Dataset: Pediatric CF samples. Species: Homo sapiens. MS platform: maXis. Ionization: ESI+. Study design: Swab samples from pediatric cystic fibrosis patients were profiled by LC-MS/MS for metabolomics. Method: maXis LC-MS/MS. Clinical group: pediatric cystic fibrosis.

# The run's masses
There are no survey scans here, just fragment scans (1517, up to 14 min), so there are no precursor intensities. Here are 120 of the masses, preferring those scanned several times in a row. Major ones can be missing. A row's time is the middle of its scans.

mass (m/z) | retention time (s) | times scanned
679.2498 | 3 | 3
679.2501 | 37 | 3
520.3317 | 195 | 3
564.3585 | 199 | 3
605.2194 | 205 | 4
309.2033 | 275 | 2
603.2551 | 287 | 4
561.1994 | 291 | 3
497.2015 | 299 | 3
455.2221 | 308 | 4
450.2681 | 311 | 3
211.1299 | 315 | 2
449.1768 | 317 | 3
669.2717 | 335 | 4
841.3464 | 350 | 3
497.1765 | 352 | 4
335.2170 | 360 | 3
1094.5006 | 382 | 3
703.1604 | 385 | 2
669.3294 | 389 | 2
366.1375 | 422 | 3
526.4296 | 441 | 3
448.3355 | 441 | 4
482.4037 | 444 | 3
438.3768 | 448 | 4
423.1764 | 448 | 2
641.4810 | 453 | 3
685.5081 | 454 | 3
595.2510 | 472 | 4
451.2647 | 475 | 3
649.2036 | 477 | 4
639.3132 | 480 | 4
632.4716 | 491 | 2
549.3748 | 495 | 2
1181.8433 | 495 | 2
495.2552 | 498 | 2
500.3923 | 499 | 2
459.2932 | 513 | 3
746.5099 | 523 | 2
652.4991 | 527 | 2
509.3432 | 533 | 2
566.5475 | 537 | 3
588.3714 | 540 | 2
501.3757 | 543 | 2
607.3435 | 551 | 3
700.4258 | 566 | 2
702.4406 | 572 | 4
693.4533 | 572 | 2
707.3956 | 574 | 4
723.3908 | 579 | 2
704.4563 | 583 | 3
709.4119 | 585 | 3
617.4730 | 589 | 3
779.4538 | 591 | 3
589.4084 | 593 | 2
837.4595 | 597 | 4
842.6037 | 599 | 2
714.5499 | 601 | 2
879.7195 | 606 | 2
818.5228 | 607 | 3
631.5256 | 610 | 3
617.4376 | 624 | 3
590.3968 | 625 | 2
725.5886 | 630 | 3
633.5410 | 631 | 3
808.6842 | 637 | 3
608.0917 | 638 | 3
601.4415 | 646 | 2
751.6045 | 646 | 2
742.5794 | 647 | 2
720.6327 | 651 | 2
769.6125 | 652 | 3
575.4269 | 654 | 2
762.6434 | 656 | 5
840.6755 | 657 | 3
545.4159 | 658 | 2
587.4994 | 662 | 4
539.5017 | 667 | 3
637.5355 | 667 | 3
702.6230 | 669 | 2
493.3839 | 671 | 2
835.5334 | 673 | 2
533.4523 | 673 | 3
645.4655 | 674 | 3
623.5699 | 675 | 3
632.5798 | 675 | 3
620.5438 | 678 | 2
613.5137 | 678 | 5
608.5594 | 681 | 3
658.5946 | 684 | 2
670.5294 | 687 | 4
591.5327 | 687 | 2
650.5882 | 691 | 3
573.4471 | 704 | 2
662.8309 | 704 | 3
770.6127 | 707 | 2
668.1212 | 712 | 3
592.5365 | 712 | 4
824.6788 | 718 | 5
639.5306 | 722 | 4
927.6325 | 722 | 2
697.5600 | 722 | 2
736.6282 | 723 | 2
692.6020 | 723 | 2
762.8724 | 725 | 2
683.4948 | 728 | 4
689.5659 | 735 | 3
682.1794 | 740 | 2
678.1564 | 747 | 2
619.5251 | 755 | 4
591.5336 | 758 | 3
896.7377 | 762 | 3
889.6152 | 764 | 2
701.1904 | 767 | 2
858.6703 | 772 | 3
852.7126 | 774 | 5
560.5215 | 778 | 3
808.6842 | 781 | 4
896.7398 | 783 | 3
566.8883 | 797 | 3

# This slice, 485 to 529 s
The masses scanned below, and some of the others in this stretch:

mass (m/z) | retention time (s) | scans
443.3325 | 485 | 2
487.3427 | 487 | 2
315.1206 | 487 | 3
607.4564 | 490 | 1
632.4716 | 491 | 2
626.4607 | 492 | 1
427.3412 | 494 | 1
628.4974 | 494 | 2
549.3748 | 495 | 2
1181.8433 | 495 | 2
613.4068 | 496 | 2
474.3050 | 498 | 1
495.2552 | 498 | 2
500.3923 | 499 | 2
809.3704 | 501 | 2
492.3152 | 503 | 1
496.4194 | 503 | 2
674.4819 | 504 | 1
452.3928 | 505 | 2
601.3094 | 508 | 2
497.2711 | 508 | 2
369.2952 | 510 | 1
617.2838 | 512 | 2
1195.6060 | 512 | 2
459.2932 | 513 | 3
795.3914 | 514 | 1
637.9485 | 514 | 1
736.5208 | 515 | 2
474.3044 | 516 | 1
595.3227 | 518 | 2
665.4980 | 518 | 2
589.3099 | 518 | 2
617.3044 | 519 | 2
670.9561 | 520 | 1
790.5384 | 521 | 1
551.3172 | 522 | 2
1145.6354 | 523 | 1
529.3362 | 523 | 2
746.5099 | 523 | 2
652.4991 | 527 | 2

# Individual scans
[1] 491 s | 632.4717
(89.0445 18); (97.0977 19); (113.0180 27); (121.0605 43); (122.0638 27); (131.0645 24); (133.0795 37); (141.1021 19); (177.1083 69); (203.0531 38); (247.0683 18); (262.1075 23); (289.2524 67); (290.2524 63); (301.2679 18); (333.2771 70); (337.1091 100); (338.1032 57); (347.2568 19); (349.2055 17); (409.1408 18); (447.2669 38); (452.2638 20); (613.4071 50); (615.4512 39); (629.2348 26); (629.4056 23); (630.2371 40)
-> By mass alone: 141.1021 C7H13N2O+.

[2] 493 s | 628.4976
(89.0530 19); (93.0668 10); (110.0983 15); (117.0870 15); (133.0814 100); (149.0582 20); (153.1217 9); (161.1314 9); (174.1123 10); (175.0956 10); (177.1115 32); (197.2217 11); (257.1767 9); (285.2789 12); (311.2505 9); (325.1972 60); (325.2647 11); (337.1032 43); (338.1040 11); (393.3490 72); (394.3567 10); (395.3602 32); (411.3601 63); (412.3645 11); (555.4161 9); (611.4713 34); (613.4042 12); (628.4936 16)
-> Tentative composition C32H70NO10+. A better scan would help confirm this.

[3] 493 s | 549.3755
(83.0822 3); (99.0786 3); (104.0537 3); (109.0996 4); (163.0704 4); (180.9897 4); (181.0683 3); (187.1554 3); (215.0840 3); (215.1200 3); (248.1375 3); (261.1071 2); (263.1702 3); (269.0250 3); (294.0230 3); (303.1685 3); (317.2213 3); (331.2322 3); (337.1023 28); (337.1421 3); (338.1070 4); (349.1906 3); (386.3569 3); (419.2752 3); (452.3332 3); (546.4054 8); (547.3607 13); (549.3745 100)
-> Tentative composition C30H54NaO7+. Another ion of the same compound would help confirm this.

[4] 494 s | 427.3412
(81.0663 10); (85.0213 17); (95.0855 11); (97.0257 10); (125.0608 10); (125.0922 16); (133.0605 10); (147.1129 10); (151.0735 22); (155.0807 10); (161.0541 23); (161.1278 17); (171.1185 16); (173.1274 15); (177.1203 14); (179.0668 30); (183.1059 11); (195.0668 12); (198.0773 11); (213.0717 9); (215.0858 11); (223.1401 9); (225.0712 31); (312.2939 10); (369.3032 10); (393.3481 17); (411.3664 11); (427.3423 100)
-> By mass alone: 95.0855 C7H11+.

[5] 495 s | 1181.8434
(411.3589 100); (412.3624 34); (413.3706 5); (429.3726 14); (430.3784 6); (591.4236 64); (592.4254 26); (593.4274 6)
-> Composition C70H117O14+; not identified further. Much of the strong signal is not assigned to this ion.

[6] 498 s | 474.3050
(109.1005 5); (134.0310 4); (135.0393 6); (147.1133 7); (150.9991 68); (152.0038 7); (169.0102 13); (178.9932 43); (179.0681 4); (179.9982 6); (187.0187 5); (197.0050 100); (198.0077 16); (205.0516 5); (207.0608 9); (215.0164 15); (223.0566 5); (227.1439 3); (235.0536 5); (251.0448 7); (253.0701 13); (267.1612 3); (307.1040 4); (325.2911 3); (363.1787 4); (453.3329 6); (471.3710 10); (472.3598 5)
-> Tentative composition C24H44NO8+. A better scan would help confirm this. Much of the strong signal is not assigned to this ion.

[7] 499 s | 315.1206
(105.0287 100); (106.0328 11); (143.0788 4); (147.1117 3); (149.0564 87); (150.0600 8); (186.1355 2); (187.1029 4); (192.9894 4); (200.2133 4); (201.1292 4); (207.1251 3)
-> Composition C18H19O5+; not identified further. A better scan would help confirm this. Much of the strong signal is not assigned to this ion.

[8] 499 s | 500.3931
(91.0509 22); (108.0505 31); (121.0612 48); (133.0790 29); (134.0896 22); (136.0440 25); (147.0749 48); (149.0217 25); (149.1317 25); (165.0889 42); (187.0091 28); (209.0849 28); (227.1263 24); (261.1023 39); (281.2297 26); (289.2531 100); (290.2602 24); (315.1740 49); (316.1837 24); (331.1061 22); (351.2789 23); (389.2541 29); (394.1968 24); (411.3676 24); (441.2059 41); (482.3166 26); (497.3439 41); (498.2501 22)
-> Tentative composition C28H54NO6+. A better scan would help confirm this. Much of the strong signal is not assigned to this ion.

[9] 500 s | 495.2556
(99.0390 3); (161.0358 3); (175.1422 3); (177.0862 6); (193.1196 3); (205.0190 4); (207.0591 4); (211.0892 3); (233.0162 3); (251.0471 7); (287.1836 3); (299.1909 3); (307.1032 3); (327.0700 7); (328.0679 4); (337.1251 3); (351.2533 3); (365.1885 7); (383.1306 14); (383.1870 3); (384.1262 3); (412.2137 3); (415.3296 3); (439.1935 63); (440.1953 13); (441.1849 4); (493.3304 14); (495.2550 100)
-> Tentative composition C24H40NaO9+. Another ion of the same compound would help confirm this. Confidence 0.65.
Assigned peaks:
193.1196 = C10H18NaO2+
287.1836 = C15H27O5+
337.1251 = C15H22NaO7+ (loss of C9H18O2)
351.2533 = C21H35O4+ (loss of C3H5NaO5)
383.1306 = C16H24NaO9+ (loss of C8H16)
439.1935 = C20H32NaO9+ (loss of C4H8)
495.2550 = C24H40NaO9+ precursor

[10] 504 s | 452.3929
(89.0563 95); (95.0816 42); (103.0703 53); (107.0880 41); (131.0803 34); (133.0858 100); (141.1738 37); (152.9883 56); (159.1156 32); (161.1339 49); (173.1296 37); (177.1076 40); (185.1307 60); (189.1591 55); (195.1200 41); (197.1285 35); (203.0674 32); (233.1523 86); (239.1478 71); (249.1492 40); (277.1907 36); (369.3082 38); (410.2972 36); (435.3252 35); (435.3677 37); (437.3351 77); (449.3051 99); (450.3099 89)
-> Tentative composition C24H54NO6+. Much of the strong signal is not assigned to this ion.

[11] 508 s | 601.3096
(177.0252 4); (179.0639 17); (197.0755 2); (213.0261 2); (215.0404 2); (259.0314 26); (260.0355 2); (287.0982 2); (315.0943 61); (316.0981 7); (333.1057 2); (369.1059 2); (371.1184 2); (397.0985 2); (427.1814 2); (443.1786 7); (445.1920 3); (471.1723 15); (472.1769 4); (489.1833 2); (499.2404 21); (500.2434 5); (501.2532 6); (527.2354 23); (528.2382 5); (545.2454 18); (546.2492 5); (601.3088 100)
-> Ion C28H51NaO10P+, likely [M+Na]+ of C28H51O10P; structure open. Confidence 0.85.
Assigned peaks:
315.0943 = C12H21NaO6P+
443.1786 = C19H33NaO8P+ (loss of C9H18O2)
471.1723 = C20H33NaO9P+ (loss of C8H18O)
499.2404 = C23H41NaO8P+ (loss of C5H10O2)
527.2354 = C24H41NaO9P+ (loss of C4H10O)
545.2454 = C24H43NaO10P+ (loss of C4H8)
601.3088 = C28H51NaO10P+ precursor

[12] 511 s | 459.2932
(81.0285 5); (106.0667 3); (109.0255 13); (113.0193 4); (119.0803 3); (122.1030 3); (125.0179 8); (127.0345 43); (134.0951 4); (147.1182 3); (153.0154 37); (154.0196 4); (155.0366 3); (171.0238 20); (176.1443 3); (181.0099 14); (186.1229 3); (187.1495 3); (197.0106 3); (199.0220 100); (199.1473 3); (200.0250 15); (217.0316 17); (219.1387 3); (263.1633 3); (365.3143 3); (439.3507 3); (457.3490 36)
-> Composition C24H43O8+; not identified further. A better scan would help confirm this. Much of the strong signal is not assigned to this ion.

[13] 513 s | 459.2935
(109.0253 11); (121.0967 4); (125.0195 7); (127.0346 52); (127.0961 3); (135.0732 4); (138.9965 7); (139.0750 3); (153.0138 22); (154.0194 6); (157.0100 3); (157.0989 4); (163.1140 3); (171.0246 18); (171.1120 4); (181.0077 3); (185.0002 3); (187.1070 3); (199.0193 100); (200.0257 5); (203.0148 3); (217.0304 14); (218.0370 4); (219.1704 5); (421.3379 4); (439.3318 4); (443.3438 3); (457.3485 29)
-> Composition C24H43O8+; not identified further. A better scan would help confirm this.

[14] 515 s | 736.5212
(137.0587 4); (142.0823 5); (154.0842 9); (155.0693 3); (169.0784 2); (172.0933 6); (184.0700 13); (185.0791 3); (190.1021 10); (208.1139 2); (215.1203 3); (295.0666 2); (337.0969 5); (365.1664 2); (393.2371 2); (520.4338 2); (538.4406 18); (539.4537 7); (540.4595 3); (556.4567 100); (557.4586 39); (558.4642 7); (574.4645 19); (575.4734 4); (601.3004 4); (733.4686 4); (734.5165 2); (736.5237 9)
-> Ion C38H74NO12+, likely [M+H]+ of C38H73NO12; structure open. Confidence 0.79.
Assigned peaks:
556.4567 = C32H62NO6+ (loss of C6H12O6)
574.4645 = C32H64NO7+ (loss of C6H10O5)
736.5237 = C38H74NO12+ precursor
Chance of each structure for C38H73NO12 [M+H]+:
CCCCCCCCCCCCCCCCCCCCCCC(O)C(=O)NC(COC1OC(CO)C(O)C(O)C1O)C(O)C(O)CCCC(=O)O (in silico): 0.13
not listed: 0.87

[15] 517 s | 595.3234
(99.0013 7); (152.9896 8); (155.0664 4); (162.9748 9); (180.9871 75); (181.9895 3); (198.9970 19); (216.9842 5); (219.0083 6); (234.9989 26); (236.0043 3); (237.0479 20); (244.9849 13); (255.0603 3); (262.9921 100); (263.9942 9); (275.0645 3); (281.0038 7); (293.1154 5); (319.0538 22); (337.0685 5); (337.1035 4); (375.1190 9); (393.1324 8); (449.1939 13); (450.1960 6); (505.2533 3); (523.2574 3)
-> Tentative formulas, best first: C27H51N2O10S+, score 0.10.

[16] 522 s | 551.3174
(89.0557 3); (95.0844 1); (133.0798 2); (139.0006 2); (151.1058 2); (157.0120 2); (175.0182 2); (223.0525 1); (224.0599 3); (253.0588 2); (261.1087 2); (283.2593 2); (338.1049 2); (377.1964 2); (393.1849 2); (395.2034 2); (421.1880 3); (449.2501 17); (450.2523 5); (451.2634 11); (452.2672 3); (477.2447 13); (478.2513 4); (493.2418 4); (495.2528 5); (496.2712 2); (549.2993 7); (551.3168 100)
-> Ion C28H48NaO9+, likely [M+Na]+ of C28H48O9; structure open. Another ion of the same compound would help confirm this. Confidence 0.76.
Assigned peaks:
95.0844 = C7H11+
139.0006 = C4H4NaO4+
157.0120 = C6H5O5+
261.1087 = C13H18NaO4+
451.2634 = C23H40NaO7+ (loss of C5H8O2)
477.2447 = C24H38NaO8+ (loss of C4H10O)
478.2513 = C24H39NaO8+•
493.2418 = C24H38NaO9+ (loss of C4H10)
495.2528 = C24H40NaO9+ (loss of C4H8)
551.3168 = C28H48NaO9+ precursor

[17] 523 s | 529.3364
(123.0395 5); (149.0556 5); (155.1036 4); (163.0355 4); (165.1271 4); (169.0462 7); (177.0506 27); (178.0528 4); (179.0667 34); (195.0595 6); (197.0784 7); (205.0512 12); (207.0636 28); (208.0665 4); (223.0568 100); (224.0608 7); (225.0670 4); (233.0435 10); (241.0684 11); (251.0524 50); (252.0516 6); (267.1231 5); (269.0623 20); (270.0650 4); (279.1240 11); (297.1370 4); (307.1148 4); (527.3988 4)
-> Comes out with scan 16, and the two masses fit one molecule, C28H48O9, as [M+Na]+ there and [M+H]+ here. The ion is then C28H49O9+.

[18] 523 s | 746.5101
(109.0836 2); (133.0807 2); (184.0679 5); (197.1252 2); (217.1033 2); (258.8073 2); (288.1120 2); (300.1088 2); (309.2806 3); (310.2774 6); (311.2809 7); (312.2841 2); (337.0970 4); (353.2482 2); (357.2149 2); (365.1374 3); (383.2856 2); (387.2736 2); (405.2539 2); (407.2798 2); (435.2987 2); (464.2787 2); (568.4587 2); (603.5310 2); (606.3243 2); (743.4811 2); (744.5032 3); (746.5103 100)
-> Tentative composition C43H73NO7P+. A better scan would help confirm this.

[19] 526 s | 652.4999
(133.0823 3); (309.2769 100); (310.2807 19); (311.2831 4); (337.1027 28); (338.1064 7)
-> Tentatively CCCCCCCCC=CCCCCCCCC(=O)OCCOCCOCCOCCOCCOCCOCCOCCO or a related isomer (C34H66O10, [M+NH4]+). Confidence 0.59. Likely class: Fatty Acyls.
Assigned peaks:
309.2769 = C20H37O2+

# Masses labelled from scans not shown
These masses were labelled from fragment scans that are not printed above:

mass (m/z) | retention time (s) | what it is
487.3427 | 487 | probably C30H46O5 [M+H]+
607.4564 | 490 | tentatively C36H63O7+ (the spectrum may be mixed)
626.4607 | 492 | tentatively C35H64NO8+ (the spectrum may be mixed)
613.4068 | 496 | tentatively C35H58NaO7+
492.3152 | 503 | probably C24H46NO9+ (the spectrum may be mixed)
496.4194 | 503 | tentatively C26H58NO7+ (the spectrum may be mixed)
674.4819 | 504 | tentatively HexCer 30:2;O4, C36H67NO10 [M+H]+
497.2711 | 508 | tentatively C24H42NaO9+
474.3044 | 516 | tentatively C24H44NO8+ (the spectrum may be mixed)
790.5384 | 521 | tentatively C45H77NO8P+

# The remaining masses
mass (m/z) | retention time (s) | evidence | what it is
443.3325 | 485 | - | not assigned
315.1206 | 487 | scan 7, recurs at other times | probably C18H19O5+ (the spectrum may be mixed) (perhaps background, or a peak's tail)
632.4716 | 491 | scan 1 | not assigned
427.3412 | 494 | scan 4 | not assigned
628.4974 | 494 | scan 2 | tentatively C32H70NO10+
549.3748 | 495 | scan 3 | tentatively C30H54NaO7+
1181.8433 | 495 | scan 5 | probably C70H117O14+ (the spectrum may be mixed)
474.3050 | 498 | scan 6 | tentatively C24H44NO8+ (the spectrum may be mixed)
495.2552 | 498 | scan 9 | tentatively C24H40NaO9+
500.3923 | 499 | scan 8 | tentatively C28H54NO6+ (the spectrum may be mixed)
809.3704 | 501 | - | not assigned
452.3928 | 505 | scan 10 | tentatively C24H54NO6+ (the spectrum may be mixed)
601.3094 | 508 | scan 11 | probably C28H51O10P [M+Na]+
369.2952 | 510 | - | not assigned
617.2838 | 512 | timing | probably [M+K]+ of the molecule that gives 601.3094 (C28H51O10P)
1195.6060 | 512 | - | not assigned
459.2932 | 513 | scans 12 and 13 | probably C24H43O8+ (the spectrum may be mixed)
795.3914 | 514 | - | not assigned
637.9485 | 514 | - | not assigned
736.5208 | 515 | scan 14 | probably C38H73NO12 [M+H]+
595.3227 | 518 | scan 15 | not assigned
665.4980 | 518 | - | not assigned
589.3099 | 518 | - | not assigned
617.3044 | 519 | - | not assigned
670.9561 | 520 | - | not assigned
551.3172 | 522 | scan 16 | probably C28H48O9 [M+Na]+
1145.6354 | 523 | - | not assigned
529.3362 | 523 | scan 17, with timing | probably [M+H]+ of the molecule that gives 551.3172 (C28H48O9)
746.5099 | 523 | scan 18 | tentatively C43H73NO7P+
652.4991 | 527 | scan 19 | tentatively CCCCCCCCC=CCCCCCCCC(=O)OCCOCCOCCOCCOCCOCCOCCOCCO or an isomer, C34H66O10 [M+NH4]+, usually a lab contaminant

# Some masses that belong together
- At 508 s, 2 masses probably come from one molecule, C28H51O10P: 601.3094 [M+Na]+ and 617.2838 [M+K]+.
- At 522 s, 2 masses probably come from one molecule, C28H48O9: 551.3172 [M+Na]+ and 529.3362 [M+H]+.